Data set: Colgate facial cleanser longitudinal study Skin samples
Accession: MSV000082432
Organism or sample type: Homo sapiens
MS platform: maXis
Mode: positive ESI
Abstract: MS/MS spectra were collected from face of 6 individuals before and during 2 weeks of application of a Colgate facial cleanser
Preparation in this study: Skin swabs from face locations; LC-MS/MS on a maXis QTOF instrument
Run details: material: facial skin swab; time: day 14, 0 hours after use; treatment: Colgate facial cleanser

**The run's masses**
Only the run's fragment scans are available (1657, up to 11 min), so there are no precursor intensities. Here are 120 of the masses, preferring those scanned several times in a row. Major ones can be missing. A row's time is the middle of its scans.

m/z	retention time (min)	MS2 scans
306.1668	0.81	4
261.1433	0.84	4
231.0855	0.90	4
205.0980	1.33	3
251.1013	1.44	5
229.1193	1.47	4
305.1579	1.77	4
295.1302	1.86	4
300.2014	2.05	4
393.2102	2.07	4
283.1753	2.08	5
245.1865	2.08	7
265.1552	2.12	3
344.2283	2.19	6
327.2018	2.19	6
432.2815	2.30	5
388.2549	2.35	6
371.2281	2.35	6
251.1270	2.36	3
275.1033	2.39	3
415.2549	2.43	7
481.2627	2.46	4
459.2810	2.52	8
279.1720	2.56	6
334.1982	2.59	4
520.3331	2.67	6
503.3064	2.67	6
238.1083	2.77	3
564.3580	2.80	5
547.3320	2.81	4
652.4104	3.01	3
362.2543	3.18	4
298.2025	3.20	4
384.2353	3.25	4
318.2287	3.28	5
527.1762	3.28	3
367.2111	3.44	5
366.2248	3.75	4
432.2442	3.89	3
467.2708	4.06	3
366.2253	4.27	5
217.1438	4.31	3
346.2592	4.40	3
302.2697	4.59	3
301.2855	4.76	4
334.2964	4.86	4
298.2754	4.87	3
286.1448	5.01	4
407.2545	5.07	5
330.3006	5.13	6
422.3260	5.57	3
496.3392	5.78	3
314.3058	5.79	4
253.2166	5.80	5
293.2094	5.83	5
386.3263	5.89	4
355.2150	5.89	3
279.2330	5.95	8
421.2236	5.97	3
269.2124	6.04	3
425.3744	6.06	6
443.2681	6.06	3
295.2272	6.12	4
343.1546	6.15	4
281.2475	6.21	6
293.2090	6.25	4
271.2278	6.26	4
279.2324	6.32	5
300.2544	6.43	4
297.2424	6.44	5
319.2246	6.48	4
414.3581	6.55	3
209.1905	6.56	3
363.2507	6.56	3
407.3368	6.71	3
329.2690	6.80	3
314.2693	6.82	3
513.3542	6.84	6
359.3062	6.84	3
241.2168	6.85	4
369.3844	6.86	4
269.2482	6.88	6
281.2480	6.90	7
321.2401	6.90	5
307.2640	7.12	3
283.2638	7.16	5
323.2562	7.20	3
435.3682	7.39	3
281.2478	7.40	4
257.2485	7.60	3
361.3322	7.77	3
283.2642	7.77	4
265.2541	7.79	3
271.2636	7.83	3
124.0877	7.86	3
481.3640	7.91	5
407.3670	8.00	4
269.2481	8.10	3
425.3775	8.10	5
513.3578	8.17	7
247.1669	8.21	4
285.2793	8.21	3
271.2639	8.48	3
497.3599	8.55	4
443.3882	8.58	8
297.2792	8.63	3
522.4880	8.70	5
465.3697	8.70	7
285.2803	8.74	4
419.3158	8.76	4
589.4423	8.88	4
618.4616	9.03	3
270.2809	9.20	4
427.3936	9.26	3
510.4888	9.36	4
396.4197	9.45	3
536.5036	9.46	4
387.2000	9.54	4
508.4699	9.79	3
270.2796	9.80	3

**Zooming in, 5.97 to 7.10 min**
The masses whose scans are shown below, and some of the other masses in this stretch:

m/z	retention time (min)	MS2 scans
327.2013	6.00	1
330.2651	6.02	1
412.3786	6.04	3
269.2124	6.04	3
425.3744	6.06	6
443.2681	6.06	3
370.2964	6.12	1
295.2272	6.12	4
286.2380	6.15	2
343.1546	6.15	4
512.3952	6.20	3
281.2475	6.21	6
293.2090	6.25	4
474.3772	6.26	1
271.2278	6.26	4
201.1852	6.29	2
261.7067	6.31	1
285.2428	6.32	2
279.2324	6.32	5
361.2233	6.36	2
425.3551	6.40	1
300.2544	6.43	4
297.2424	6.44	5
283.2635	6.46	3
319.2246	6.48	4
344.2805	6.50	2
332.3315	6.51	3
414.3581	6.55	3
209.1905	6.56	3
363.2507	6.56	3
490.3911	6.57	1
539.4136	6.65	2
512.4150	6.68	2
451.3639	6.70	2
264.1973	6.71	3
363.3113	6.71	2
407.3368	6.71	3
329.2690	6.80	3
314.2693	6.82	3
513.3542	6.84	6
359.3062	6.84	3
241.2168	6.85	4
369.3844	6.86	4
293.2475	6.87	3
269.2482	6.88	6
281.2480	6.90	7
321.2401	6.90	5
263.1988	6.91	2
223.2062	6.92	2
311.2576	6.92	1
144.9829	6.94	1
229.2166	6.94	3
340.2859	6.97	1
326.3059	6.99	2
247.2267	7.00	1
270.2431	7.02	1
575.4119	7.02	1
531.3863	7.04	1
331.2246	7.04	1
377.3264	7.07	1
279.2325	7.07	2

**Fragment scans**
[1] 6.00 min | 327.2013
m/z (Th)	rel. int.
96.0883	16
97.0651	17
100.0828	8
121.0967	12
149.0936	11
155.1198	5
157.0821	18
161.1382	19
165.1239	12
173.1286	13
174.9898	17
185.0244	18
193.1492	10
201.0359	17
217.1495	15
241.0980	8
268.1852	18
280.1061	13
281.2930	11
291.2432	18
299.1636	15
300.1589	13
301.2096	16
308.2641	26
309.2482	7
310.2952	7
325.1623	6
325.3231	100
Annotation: Ion formula probably C18H31O3S+. A better scan would help confirm this. Much of the strong signal is not assigned to this ion.

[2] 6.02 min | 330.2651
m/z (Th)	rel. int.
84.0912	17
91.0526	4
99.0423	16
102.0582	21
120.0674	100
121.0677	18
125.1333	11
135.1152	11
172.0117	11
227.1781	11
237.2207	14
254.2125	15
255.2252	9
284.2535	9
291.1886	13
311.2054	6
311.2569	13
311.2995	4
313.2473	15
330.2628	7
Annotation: Ion formula probably C18H36NO4+. Much of the strong signal is not assigned to this ion.

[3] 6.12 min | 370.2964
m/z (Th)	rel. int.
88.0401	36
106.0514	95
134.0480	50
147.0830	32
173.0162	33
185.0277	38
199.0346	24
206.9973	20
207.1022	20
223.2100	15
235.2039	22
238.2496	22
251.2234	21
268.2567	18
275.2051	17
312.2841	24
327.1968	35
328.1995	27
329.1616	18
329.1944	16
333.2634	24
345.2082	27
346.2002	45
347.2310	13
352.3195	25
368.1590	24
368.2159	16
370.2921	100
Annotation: Composition C21H40NO4+; not identified further. A better scan would help confirm this. Much of the strong signal is not assigned to this ion.

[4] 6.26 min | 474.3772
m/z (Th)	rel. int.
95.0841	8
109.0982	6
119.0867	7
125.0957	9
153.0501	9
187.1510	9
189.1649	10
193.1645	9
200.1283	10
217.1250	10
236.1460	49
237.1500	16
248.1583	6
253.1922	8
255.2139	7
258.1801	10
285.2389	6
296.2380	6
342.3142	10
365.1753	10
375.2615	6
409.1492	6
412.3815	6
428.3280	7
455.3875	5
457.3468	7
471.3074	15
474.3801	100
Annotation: Ion formula probably C26H52NO6+. A better scan would help confirm this.

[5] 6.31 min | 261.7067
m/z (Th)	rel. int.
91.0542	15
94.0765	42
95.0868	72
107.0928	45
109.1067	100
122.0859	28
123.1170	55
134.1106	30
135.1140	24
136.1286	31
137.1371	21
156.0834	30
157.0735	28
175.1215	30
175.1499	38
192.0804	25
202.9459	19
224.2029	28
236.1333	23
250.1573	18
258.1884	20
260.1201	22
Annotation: No confident match or formula.

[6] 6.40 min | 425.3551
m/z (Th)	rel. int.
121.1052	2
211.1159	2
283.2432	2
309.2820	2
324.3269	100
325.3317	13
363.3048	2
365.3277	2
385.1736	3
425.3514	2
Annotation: Formula candidates: C28H45N2O+, score 0.08.

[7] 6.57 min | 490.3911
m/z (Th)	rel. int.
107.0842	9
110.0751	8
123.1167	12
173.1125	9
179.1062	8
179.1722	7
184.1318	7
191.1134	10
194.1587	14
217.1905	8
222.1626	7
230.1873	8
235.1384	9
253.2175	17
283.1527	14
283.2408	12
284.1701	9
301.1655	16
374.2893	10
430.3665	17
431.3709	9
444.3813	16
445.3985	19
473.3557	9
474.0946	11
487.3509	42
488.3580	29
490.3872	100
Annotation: Ion formula probably C30H52NO4+. A better scan would help confirm this.

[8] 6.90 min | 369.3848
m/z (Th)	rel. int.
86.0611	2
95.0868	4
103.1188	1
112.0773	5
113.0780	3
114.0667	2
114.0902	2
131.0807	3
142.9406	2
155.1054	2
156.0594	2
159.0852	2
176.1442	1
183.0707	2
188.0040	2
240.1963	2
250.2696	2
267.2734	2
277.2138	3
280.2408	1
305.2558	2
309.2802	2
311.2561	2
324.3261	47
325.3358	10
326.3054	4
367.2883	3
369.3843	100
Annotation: Ion formula probably C23H49N2O+. Estimated probability 0.69.
Structure candidates for C23H48N2O [M+H]+, most likely first:
  Stearamidopropyl dimethylamine, CCCCCCCCCCCCCCCCCC(=O)NCCCN(C)C (32%)
  N-[3-(dimethylamino)propyl]-16-methylheptadecanamide, CC(C)CCCCCCCCCCCCCCC(=O)NCCCN(C)C (9%)
  none of these (59%)
Peak formulas, by exact mass:
  114.0902: C6H12NO+
  324.3261: C21H42NO+ (loss of C2H7N)
  369.3843: precursor

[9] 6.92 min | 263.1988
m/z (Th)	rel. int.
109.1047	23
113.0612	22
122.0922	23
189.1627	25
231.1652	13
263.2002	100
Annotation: Composition C15H28NaO2+; not identified further. Another ion of the same compound would help confirm this.

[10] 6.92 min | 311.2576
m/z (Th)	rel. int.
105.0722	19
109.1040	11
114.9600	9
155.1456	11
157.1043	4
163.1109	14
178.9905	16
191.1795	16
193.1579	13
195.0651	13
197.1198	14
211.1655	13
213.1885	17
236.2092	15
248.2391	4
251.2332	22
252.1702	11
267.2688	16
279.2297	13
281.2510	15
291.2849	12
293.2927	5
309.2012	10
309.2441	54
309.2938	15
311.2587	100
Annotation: Ion formula probably C19H35O3+.

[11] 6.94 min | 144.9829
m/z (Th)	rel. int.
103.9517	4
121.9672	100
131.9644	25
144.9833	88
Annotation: Ion formula probably C5H2N2NaS+. A better scan would help confirm this. Much of the strong signal is not assigned to this ion.

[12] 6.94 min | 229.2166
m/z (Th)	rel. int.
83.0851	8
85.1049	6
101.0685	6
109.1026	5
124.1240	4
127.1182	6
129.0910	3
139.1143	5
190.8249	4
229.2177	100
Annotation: Likely formula C14H28O2 ([M+H]+, ion C14H29O2+).

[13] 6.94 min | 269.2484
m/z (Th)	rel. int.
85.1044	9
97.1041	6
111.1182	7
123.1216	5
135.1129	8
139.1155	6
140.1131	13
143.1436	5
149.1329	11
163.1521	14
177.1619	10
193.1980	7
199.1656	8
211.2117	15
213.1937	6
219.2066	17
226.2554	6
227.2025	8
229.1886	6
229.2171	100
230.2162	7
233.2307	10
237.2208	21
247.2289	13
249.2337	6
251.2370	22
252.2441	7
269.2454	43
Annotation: Ion formula probably C17H33O2+. Estimated probability 0.80.
Peak formulas, by exact mass:
  143.1436: C9H19O+ (loss of C8H14O)
  229.2171: C14H29O2+ (loss of C3H4)
  237.2208: C16H29O+ (loss of CH4O)
  251.2370: C17H31O+ (loss of H2O)
  269.2454: precursor

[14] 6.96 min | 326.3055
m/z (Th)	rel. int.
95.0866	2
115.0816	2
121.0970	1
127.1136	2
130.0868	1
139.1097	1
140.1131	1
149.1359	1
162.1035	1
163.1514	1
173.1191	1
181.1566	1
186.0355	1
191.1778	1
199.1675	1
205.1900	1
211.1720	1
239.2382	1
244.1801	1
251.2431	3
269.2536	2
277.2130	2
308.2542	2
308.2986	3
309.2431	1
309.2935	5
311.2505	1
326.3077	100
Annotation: Ion formula probably C20H40NO2+.

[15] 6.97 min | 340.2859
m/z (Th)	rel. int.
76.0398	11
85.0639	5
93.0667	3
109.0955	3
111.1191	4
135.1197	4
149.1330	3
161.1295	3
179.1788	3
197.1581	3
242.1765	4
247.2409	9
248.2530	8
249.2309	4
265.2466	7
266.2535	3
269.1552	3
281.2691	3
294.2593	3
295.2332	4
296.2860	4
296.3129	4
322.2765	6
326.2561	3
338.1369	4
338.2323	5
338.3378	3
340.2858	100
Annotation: Ion formula probably C20H38NO3+.

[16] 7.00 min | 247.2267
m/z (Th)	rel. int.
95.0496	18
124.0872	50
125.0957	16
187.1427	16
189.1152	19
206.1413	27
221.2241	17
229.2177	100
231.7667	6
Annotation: Ion formula probably C14H31O3+. A better scan would help confirm this.

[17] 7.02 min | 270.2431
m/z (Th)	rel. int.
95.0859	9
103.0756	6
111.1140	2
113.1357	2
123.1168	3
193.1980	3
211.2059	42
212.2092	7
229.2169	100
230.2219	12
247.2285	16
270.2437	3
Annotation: Ion formula probably C16H32NO2+. Estimated probability 0.84.
Peak formulas, by exact mass:
  95.0859: C7H11+ (loss of C9H21NO2)
  103.0756: C5H11O2+ (loss of C11H21N)
  211.2059: C14H27O+ (loss of C2H5NO)
  229.2169: C14H29O2+ (loss of C2H3N)
  270.2437: precursor

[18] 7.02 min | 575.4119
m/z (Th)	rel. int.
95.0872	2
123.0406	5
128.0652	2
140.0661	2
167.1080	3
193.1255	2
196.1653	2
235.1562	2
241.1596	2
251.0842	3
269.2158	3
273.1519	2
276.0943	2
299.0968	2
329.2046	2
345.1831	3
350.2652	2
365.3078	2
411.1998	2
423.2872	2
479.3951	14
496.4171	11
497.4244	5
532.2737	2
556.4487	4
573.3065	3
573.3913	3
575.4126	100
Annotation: Composition C29H60NaO9+; not identified further. Another ion of the same compound would help confirm this.

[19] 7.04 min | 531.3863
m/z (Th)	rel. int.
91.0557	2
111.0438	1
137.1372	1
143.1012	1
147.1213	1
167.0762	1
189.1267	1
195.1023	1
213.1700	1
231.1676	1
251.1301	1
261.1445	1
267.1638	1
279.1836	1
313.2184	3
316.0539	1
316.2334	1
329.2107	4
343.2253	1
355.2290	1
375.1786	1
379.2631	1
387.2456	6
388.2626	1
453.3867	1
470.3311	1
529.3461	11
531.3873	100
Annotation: Composition C27H56NaO8+; not identified further. Another ion of the same compound would help confirm this.

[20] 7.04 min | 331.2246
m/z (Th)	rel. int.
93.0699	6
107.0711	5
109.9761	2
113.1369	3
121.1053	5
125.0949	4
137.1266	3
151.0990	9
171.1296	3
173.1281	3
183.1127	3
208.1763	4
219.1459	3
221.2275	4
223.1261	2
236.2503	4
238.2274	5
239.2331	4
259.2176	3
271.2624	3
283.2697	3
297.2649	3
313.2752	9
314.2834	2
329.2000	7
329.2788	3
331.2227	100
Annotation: Composition C19H32NaO3+; not identified further. Another ion of the same compound would help confirm this.

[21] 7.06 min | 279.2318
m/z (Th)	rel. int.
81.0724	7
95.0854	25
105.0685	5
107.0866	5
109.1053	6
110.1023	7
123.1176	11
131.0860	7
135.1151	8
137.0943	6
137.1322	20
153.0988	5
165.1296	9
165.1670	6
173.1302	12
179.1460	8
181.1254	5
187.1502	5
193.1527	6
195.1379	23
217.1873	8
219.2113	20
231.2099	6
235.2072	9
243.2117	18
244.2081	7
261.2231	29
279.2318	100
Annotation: Composition C18H31O2+; not identified further.

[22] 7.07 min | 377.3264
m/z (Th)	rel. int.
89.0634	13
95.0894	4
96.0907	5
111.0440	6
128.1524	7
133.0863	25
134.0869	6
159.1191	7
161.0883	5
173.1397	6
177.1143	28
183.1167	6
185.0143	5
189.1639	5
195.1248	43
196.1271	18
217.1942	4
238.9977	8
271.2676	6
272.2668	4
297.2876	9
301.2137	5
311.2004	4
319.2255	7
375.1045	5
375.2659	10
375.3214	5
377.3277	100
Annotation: Likely formula C21H44O5 ([M+H]+, ion C21H45O5+).

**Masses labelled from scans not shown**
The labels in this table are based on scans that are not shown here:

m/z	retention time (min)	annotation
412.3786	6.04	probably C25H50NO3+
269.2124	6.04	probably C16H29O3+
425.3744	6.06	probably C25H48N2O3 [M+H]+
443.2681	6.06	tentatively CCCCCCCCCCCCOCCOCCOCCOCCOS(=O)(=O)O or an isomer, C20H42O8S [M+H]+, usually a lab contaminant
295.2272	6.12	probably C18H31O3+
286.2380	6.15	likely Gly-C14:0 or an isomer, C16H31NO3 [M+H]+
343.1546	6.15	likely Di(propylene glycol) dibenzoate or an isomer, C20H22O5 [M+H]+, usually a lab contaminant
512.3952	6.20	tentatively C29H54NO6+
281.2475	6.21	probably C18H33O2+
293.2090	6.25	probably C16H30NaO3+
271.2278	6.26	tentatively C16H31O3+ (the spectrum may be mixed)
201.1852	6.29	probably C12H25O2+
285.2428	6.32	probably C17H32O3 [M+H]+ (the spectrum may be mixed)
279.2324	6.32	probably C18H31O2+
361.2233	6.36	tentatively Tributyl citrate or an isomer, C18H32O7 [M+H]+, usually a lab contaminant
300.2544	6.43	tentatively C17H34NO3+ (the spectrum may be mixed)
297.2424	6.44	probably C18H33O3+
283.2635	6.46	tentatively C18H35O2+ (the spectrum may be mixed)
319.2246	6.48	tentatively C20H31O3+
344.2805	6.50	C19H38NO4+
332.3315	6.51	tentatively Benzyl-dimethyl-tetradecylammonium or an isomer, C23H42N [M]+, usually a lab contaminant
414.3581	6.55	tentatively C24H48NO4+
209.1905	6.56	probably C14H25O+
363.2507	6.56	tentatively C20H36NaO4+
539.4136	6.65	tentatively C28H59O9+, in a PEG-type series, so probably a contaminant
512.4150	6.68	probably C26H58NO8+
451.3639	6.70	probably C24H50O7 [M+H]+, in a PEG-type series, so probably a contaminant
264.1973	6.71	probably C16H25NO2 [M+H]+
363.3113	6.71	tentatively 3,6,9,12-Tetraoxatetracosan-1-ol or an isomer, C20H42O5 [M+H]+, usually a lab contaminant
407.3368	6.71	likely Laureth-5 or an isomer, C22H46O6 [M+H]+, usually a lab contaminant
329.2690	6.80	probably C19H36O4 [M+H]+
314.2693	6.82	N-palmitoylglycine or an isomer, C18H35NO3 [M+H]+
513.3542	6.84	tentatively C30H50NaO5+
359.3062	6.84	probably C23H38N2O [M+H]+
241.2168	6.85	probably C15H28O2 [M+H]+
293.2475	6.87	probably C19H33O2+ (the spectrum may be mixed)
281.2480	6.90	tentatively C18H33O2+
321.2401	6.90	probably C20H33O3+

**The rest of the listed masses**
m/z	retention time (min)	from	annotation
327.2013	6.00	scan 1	tentatively C18H31O3S+ (the spectrum may be mixed)
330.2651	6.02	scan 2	tentatively C18H36NO4+ (the spectrum may be mixed)
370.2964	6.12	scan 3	probably C21H40NO4+ (the spectrum may be mixed)
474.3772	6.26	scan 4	tentatively C26H52NO6+
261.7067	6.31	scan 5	no label
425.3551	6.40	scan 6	no label
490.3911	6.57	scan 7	tentatively C30H52NO4+
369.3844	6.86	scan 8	tentatively C23H49N2O+
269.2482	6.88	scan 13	tentatively C17H33O2+
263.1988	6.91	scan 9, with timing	probably [M+Na]+ of the molecule that gives 241.2168 (C15H28O2)
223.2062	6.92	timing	probably [M+H-H2O]+ of the molecule that gives 241.2168 (C15H28O2)
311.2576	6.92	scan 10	tentatively C19H35O3+
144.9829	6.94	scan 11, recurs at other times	tentatively C5H2N2NaS+ (the spectrum may be mixed) (perhaps background, or a peak's tail)
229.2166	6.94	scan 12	probably C14H28O2 [M+H]+
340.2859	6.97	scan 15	tentatively C20H38NO3+
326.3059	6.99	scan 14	tentatively C20H40NO2+
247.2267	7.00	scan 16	tentatively C14H31O3+
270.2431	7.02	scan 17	tentatively C16H32NO2+
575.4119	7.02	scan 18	probably C29H60NaO9+
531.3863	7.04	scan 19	probably C27H56NaO8+
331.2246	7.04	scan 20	probably C19H32NaO3+
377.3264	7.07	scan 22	probably C21H44O5 [M+H]+
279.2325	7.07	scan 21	probably C18H31O2+

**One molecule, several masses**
- At 6.85 min, 3 masses probably come from one molecule, C15H28O2: 241.2168 [M+H]+, 263.1988 [M+Na]+ and 223.2062 [M+H-H2O]+.